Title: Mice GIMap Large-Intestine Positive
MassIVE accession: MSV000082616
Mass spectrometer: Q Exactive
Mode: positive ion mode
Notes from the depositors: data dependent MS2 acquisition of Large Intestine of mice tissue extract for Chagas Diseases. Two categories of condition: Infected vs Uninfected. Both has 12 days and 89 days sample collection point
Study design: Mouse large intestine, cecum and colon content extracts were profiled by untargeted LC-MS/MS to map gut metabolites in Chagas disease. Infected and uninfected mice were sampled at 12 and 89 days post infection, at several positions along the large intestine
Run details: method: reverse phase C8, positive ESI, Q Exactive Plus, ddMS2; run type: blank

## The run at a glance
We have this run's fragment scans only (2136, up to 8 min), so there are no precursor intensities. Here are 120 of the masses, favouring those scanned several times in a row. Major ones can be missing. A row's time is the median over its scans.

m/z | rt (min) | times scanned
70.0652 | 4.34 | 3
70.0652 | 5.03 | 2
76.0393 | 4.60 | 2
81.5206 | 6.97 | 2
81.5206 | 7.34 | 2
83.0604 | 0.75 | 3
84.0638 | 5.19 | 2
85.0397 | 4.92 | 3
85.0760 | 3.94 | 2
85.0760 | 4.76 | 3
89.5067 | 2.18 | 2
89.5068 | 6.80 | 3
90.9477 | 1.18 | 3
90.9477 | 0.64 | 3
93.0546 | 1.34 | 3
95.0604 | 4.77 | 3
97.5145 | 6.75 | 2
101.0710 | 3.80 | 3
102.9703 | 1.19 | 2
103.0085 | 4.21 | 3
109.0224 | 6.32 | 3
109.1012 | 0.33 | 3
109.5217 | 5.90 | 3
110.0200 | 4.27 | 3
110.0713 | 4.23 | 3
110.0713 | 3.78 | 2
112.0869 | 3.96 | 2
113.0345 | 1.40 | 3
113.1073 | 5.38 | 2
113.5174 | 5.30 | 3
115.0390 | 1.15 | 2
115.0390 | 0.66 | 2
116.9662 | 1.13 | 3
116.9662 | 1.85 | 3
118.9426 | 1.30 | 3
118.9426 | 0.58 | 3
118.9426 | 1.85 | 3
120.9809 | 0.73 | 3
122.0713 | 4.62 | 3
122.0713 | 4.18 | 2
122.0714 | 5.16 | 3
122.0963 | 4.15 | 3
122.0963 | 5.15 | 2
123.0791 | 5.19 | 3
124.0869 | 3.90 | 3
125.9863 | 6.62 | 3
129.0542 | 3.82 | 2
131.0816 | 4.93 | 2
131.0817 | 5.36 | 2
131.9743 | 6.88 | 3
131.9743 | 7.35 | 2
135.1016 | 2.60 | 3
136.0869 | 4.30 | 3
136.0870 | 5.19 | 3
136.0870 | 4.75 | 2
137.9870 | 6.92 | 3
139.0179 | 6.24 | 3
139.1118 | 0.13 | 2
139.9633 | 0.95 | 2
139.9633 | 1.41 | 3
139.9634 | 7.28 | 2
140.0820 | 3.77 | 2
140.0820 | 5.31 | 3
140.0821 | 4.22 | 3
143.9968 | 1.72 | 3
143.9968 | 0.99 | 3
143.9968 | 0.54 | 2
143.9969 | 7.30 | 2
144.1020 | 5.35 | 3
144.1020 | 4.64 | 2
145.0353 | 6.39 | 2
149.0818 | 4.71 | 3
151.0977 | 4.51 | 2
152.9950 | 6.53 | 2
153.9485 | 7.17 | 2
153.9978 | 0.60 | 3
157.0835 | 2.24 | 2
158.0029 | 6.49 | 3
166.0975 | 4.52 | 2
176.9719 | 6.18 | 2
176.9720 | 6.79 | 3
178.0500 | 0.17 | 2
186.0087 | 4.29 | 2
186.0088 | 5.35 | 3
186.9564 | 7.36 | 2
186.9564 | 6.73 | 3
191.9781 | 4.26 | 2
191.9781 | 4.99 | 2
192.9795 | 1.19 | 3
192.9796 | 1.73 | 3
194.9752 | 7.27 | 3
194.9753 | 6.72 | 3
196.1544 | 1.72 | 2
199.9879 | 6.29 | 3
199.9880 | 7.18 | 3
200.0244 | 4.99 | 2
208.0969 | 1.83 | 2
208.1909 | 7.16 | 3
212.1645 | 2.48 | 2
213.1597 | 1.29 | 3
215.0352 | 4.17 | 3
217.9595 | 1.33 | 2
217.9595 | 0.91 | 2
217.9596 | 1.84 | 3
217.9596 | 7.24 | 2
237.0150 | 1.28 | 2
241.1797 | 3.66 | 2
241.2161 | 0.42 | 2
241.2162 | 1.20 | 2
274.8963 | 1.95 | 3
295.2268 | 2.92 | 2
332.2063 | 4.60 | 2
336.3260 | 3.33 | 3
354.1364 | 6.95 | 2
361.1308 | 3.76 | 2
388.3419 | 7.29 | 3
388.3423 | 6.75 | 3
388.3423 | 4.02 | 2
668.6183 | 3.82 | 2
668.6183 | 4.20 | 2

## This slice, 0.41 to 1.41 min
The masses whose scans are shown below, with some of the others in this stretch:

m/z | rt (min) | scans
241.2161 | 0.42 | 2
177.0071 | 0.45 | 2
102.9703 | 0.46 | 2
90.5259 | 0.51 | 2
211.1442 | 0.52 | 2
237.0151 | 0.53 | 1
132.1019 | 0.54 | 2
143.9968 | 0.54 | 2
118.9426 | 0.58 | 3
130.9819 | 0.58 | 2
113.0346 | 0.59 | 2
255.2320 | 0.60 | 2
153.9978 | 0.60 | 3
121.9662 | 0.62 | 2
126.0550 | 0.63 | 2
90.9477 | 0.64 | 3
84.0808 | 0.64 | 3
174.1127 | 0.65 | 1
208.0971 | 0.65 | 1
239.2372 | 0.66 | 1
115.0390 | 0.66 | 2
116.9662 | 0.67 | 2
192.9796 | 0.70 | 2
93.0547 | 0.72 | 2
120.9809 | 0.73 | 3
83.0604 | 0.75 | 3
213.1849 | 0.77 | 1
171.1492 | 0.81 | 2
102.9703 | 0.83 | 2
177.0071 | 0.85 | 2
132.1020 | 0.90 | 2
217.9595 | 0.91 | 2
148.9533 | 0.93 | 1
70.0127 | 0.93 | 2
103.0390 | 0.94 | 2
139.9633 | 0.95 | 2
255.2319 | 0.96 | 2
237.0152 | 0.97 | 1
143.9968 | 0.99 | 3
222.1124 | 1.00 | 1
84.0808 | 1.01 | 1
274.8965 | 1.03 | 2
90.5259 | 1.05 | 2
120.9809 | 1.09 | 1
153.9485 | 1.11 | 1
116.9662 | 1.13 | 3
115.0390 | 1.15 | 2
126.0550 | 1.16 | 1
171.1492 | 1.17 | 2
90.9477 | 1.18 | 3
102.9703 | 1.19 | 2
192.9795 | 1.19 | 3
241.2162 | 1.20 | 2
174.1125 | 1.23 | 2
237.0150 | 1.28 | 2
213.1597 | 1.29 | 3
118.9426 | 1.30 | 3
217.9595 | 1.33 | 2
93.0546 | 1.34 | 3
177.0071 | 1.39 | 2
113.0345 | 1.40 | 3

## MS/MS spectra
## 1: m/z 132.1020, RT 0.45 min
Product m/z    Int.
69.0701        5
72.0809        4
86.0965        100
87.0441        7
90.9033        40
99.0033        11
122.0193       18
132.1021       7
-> Peaks explained: 87.0441 C4H7O2+, 86.0965 C5H12N+, 72.0809 C4H10N+, 69.0701 C5H9+. Ion C6H14NO2+, likely [M+H]+ of C6H13NO2; structure open. Likely class: Carboxylic acids and derivatives.
Candidates for C6H13NO2 [M+H]+, with the chance of each: 0.15 Leucine, CC(C)CC(N)C(=O)O; 0.13 Isoleucine, CCC(C)C(N)C(=O)O; 0.03 Norleucine, CCCCC(N)C(=O)O; 0.69 other

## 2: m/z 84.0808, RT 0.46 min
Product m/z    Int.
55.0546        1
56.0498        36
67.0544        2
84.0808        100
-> The ion is C5H10N+.

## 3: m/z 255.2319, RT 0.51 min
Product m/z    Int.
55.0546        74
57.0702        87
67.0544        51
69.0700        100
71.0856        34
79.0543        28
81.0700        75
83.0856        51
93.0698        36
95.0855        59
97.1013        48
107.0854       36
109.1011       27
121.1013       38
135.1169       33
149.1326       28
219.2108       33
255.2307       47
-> The ion is C16H31O2+. Likely class: Fatty Acyls.

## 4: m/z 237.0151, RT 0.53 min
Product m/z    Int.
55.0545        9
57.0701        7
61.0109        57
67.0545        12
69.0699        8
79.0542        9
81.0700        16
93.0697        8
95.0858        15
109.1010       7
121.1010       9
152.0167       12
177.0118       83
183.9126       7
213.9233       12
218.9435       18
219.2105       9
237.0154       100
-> Assigned product ions: 177.0118 C8H5N2OS+, 152.0167 C7H6NOS+, 79.0542 C6H7+, 61.0109 C2H5S+. Ion C10H9N2OS2+, likely [M+H]+ of C10H8N2OS2; structure open. Likely class: Benzothiazoles.
Candidates for C10H8N2OS2 [M+H]+, with the chance of each: 0.52 2-(4,5-dihydro-1,3-thiazol-2-yl)-1,3-benzothiazol-6-ol, Oc1ccc2nc(C3=NCCS3)sc2c1; 0.04 2-(4,5-dihydro-1,3-thiazol-2-yl)-1,2-benzothiazol-3-one, O=c1c2ccccc2sn1C1=NCCS1; 0.04 2-(4,5-dihydro-1,3-thiazol-2-yl)-1,3-benzothiazol-4-ol, Oc1cccc2sc(C3=NCCS3)nc12; 0.40 other

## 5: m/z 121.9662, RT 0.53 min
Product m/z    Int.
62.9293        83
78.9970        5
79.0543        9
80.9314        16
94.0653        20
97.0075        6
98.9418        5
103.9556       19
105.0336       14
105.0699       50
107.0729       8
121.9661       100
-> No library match. No formula scored well. Mass differences fit H2O to 103.9556.

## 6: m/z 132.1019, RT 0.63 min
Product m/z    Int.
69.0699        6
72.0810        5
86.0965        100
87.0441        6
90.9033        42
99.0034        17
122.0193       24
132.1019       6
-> Fragment formulas: 87.0441 C4H7O2+, 86.0965 C5H12N+, 72.0810 C4H10N+, 69.0699 C5H9+. Ion C6H14NO2+, likely [M+H]+ of C6H13NO2; structure open. Likely class: Carboxylic acids and derivatives.
Candidates for C6H13NO2 [M+H]+, with the chance of each: 0.15 Leucine, CC(C)CC(N)C(=O)O; 0.13 Isoleucine, CCC(C)C(N)C(=O)O; 0.03 Norleucine, CCCCC(N)C(=O)O; 0.69 other

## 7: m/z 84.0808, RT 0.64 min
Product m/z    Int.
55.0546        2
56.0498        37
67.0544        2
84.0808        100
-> Peaks explained: 67.0544 C5H7+, 56.0498 C3H6N+, 55.0546 C4H7+. The ion is C5H10N+.

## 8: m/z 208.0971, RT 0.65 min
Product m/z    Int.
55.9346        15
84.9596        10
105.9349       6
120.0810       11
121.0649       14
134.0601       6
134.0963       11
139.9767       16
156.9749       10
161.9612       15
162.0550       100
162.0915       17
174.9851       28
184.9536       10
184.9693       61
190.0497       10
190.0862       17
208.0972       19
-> Fragment formulas: 190.0862 C11H12NO2+, 162.0915 C10H12NO+, 162.0550 C9H8NO2+, 121.0649 C8H9O+. Ion C11H14NO3+, likely [M+H]+ of C11H13NO3; structure open.
Candidates for C11H13NO3 [M+H]+, with the chance of each: 0.24 N-acetylphenylalanine, CC(=O)NC(Cc1ccccc1)C(=O)O; 0.04 ethyl 2-acetamidobenzoate, CCOC(=O)c1ccccc1NC(C)=O; 0.72 other

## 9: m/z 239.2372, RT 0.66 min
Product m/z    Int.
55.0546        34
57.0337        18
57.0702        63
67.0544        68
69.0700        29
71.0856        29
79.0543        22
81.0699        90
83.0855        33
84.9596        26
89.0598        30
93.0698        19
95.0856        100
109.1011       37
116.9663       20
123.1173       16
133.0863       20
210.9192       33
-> Fragments: 109.1011 C8H13+, 95.0856 C7H11+, 81.0699 C6H9+, 67.0544 C5H7+, 57.0702 C4H9+, 55.0546 C4H7+. The ion is C16H31O+.
Candidates for C16H30O [M+H]+, with the chance of each: 0.07 hexadec-1-yn-3-ol, C#CC(O)CCCCCCCCCCCCC; 0.04 hexadec-1-en-5-one, C=CCCC(=O)CCCCCCCCCCC; 0.89 other

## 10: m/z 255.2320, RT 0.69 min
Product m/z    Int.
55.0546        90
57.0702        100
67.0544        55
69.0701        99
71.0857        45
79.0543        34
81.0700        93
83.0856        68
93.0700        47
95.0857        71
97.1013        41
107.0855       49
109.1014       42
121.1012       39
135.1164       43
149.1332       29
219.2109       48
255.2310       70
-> The ion is C16H31O2+. Likely class: Fatty Acyls.

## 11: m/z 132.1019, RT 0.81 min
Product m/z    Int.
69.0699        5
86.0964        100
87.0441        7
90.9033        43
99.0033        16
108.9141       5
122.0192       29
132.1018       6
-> Fragment formulas: 87.0441 C4H7O2+, 86.0964 C5H12N+, 69.0699 C5H9+. Ion C6H14NO2+, likely [M+H]+ of C6H13NO2; structure open. Likely class: Carboxylic acids and derivatives.
Candidates for C6H13NO2 [M+H]+, with the chance of each: 0.15 Leucine, CC(C)CC(N)C(=O)O; 0.13 Isoleucine, CCC(C)C(N)C(=O)O; 0.03 Norleucine, CCCCC(N)C(=O)O; 0.69 other

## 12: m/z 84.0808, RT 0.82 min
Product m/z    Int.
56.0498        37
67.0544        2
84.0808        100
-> Peaks explained: 67.0544 C5H7+, 56.0498 C3H6N+. The ion is C5H10N+.

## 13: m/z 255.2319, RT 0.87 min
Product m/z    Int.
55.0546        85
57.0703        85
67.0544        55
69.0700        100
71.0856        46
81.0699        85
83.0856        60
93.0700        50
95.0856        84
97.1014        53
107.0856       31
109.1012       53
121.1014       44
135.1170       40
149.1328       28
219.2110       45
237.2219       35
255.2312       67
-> Peaks explained: 69.0700 C5H9+, 55.0546 C4H7+. The ion is C16H31O2+. Likely class: Fatty Acyls.

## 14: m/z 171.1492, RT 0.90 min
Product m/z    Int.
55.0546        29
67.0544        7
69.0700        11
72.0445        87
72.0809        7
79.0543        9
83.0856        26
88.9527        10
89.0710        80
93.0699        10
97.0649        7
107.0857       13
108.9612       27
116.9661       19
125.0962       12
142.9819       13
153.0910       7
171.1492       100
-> Peaks explained: 125.0962 C8H13O+, 107.0857 C8H11+, 89.0710 C3H9N2O+, 83.0856 C6H11+, 72.0445 C3H6NO+, 55.0546 C4H7+. Ion C9H19N2O+, likely [M+H]+ of C9H18N2O; structure open.

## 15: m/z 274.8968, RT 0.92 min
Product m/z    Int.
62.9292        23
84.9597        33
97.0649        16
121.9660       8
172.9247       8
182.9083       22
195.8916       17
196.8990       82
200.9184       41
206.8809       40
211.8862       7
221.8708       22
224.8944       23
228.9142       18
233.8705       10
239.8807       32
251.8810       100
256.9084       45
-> Reads as inorganic or metal-containing ion.

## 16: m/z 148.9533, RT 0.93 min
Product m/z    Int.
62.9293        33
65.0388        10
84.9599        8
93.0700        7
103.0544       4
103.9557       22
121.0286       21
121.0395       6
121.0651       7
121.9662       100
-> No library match. No formula scored well.

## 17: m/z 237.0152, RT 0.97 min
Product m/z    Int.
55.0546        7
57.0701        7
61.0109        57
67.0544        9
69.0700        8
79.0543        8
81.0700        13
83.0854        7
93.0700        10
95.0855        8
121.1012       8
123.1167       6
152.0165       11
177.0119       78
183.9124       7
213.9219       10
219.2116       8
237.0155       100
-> Ion C10H9N2OS2+, likely [M+H]+ of C10H8N2OS2; structure open. Likely class: Benzothiazoles.
Candidates for C10H8N2OS2 [M+H]+, with the chance of each: 0.52 2-(4,5-dihydro-1,3-thiazol-2-yl)-1,3-benzothiazol-6-ol, Oc1ccc2nc(C3=NCCS3)sc2c1; 0.04 2-(4,5-dihydro-1,3-thiazol-2-yl)-1,2-benzothiazol-3-one, O=c1c2ccccc2sn1C1=NCCS1; 0.04 2-(4,5-dihydro-1,3-thiazol-2-yl)-1,3-benzothiazol-4-ol, Oc1cccc2sc(C3=NCCS3)nc12; 0.40 other

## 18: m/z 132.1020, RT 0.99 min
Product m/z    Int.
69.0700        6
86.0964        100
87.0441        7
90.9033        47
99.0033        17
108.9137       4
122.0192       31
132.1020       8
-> Fragment formulas: 87.0441 C4H7O2+, 86.0964 C5H12N+, 69.0700 C5H9+. Ion C6H14NO2+, likely [M+H]+ of C6H13NO2; structure open. Likely class: Carboxylic acids and derivatives.
Candidates for C6H13NO2 [M+H]+, with the chance of each: 0.15 Leucine, CC(C)CC(N)C(=O)O; 0.13 Isoleucine, CCC(C)C(N)C(=O)O; 0.03 Norleucine, CCCCC(N)C(=O)O; 0.69 other

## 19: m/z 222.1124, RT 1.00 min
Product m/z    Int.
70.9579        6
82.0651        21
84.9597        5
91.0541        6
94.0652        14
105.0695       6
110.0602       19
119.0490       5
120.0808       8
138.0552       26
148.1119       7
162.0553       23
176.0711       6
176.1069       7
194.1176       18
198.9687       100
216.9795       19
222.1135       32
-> Assigned product ions: 162.0553 C9H8NO2+, 138.0552 C7H8NO2+. Ion formula probably C12H16NO3+.
Candidates, with the chance of each: 0.11 CCC(C)C1C(=O)OCc2ccc(C=O)n21 as [M+H]+; 0.11 CC(C)CC1C(=O)OCc2ccc(C=O)n21 as [M+H]+; 0.10 1-(5-carboxypentyl)pyrraline, O=Cc1ccc(CO)n1CCCCCC(=O)O as [M+H-H2O]+; 0.68 other

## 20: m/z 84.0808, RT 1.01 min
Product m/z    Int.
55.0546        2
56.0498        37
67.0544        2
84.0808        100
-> Assigned ions: 56.0498 C3H6N+, 55.0546 C4H7+. The ion is C5H10N+.

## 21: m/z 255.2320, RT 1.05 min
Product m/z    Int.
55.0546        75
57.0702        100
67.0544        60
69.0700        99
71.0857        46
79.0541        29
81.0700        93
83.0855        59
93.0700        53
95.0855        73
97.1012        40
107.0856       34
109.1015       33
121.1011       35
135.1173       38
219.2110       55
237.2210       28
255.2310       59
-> Fragments: 81.0700 C6H9+, 69.0700 C5H9+, 57.0702 C4H9+, 55.0546 C4H7+. The ion is C16H31O2+. Likely class: Fatty Acyls.

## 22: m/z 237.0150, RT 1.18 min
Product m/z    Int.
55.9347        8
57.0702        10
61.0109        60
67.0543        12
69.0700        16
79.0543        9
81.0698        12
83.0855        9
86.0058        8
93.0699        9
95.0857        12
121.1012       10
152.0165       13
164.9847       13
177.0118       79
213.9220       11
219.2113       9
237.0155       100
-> Assigned product ions: 177.0118 C8H5N2OS+, 61.0109 C2H5S+. Ion C10H9N2OS2+, likely [M+H]+ of C10H8N2OS2; structure open. Likely class: Benzothiazoles.
Candidates for C10H8N2OS2 [M+H]+, with the chance of each: 0.52 2-(4,5-dihydro-1,3-thiazol-2-yl)-1,3-benzothiazol-6-ol, Oc1ccc2nc(C3=NCCS3)sc2c1; 0.04 2-(4,5-dihydro-1,3-thiazol-2-yl)-1,2-benzothiazol-3-one, O=c1c2ccccc2sn1C1=NCCS1; 0.04 2-(4,5-dihydro-1,3-thiazol-2-yl)-1,3-benzothiazol-4-ol, Oc1cccc2sc(C3=NCCS3)nc12; 0.40 other

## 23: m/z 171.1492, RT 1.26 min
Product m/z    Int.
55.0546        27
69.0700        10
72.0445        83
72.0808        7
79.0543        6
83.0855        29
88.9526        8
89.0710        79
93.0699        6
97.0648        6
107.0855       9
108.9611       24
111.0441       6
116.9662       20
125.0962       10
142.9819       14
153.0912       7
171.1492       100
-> Fragment formulas: 89.0710 C3H9N2O+, 72.0445 C3H6NO+. Ion C9H19N2O+, likely [M+H]+ of C9H18N2O; structure open.

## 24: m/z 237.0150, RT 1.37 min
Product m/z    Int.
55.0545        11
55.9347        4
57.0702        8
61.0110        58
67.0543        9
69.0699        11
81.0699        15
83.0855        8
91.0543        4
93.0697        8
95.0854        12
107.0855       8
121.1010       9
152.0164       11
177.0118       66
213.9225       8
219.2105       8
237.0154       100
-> Assigned ions: 177.0118 C8H5N2OS+, 152.0164 C7H6NOS+, 91.0543 C7H7+, 61.0110 C2H5S+. Ion C10H9N2OS2+, likely [M+H]+ of C10H8N2OS2; structure open. Likely class: Benzothiazoles.
Candidates for C10H8N2OS2 [M+H]+, with the chance of each: 0.52 2-(4,5-dihydro-1,3-thiazol-2-yl)-1,3-benzothiazol-6-ol, Oc1ccc2nc(C3=NCCS3)sc2c1; 0.04 2-(4,5-dihydro-1,3-thiazol-2-yl)-1,2-benzothiazol-3-one, O=c1c2ccccc2sn1C1=NCCS1; 0.04 2-(4,5-dihydro-1,3-thiazol-2-yl)-1,3-benzothiazol-4-ol, Oc1cccc2sc(C3=NCCS3)nc12; 0.40 other

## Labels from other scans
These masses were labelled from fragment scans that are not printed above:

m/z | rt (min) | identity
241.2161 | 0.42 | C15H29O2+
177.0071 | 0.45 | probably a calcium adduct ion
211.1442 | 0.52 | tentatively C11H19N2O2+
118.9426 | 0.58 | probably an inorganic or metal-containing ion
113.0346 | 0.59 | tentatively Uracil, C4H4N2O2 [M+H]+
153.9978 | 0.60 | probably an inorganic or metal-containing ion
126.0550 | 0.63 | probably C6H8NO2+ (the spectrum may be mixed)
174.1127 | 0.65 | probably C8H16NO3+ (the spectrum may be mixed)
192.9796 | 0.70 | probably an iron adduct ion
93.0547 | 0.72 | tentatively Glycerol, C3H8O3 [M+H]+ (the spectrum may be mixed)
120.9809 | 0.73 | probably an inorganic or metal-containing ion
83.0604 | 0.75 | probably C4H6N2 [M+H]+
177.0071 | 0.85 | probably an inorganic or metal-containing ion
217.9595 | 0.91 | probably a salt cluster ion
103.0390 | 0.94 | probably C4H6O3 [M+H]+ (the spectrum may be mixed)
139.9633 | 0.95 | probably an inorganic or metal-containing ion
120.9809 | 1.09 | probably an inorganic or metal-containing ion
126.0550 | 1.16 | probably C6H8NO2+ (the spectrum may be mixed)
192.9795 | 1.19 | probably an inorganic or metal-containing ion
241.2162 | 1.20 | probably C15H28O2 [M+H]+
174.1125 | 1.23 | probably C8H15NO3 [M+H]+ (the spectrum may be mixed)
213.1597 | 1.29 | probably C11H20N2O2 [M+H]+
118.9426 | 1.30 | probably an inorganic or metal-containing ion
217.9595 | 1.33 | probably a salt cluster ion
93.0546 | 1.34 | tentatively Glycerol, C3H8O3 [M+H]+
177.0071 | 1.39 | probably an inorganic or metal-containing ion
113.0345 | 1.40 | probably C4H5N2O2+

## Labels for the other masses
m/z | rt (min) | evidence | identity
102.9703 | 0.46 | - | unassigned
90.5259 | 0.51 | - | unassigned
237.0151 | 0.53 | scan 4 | probably C10H8N2OS2 [M+H]+
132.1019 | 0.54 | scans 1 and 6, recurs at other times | probably C6H13NO2 [M+H]+ (perhaps background, or a peak's tail)
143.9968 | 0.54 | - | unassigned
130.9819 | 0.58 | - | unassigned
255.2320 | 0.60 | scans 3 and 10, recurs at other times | C16H31O2+ (perhaps background, or a peak's tail)
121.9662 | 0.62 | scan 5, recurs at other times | unassigned (perhaps background, or a peak's tail)
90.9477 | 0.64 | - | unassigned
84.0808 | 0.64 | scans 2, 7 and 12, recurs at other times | C5H10N+ (perhaps background, or a peak's tail)
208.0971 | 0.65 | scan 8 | probably C11H13NO3 [M+H]+
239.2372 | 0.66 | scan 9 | C16H31O+
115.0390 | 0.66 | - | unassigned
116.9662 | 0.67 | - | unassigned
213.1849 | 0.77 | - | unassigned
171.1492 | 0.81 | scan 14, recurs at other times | probably C9H18N2O [M+H]+ (perhaps background, or a peak's tail)
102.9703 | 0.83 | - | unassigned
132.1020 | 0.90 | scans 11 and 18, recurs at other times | probably C6H13NO2 [M+H]+ (perhaps background, or a peak's tail)
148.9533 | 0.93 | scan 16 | unassigned
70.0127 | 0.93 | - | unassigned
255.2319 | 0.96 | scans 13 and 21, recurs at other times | C16H31O2+ (perhaps background, or a peak's tail)
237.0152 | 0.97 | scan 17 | probably C10H8N2OS2 [M+H]+
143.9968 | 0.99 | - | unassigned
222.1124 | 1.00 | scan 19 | tentatively C12H16NO3+
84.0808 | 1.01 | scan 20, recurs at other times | C5H10N+ (perhaps background, or a peak's tail)
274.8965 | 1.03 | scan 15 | probably an inorganic or metal-containing ion
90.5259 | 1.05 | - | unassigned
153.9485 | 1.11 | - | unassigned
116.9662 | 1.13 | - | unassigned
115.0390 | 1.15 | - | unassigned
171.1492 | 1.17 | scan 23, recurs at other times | probably C9H18N2O [M+H]+ (perhaps background, or a peak's tail)
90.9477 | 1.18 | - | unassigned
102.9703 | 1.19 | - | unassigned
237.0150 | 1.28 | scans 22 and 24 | probably C10H8N2OS2 [M+H]+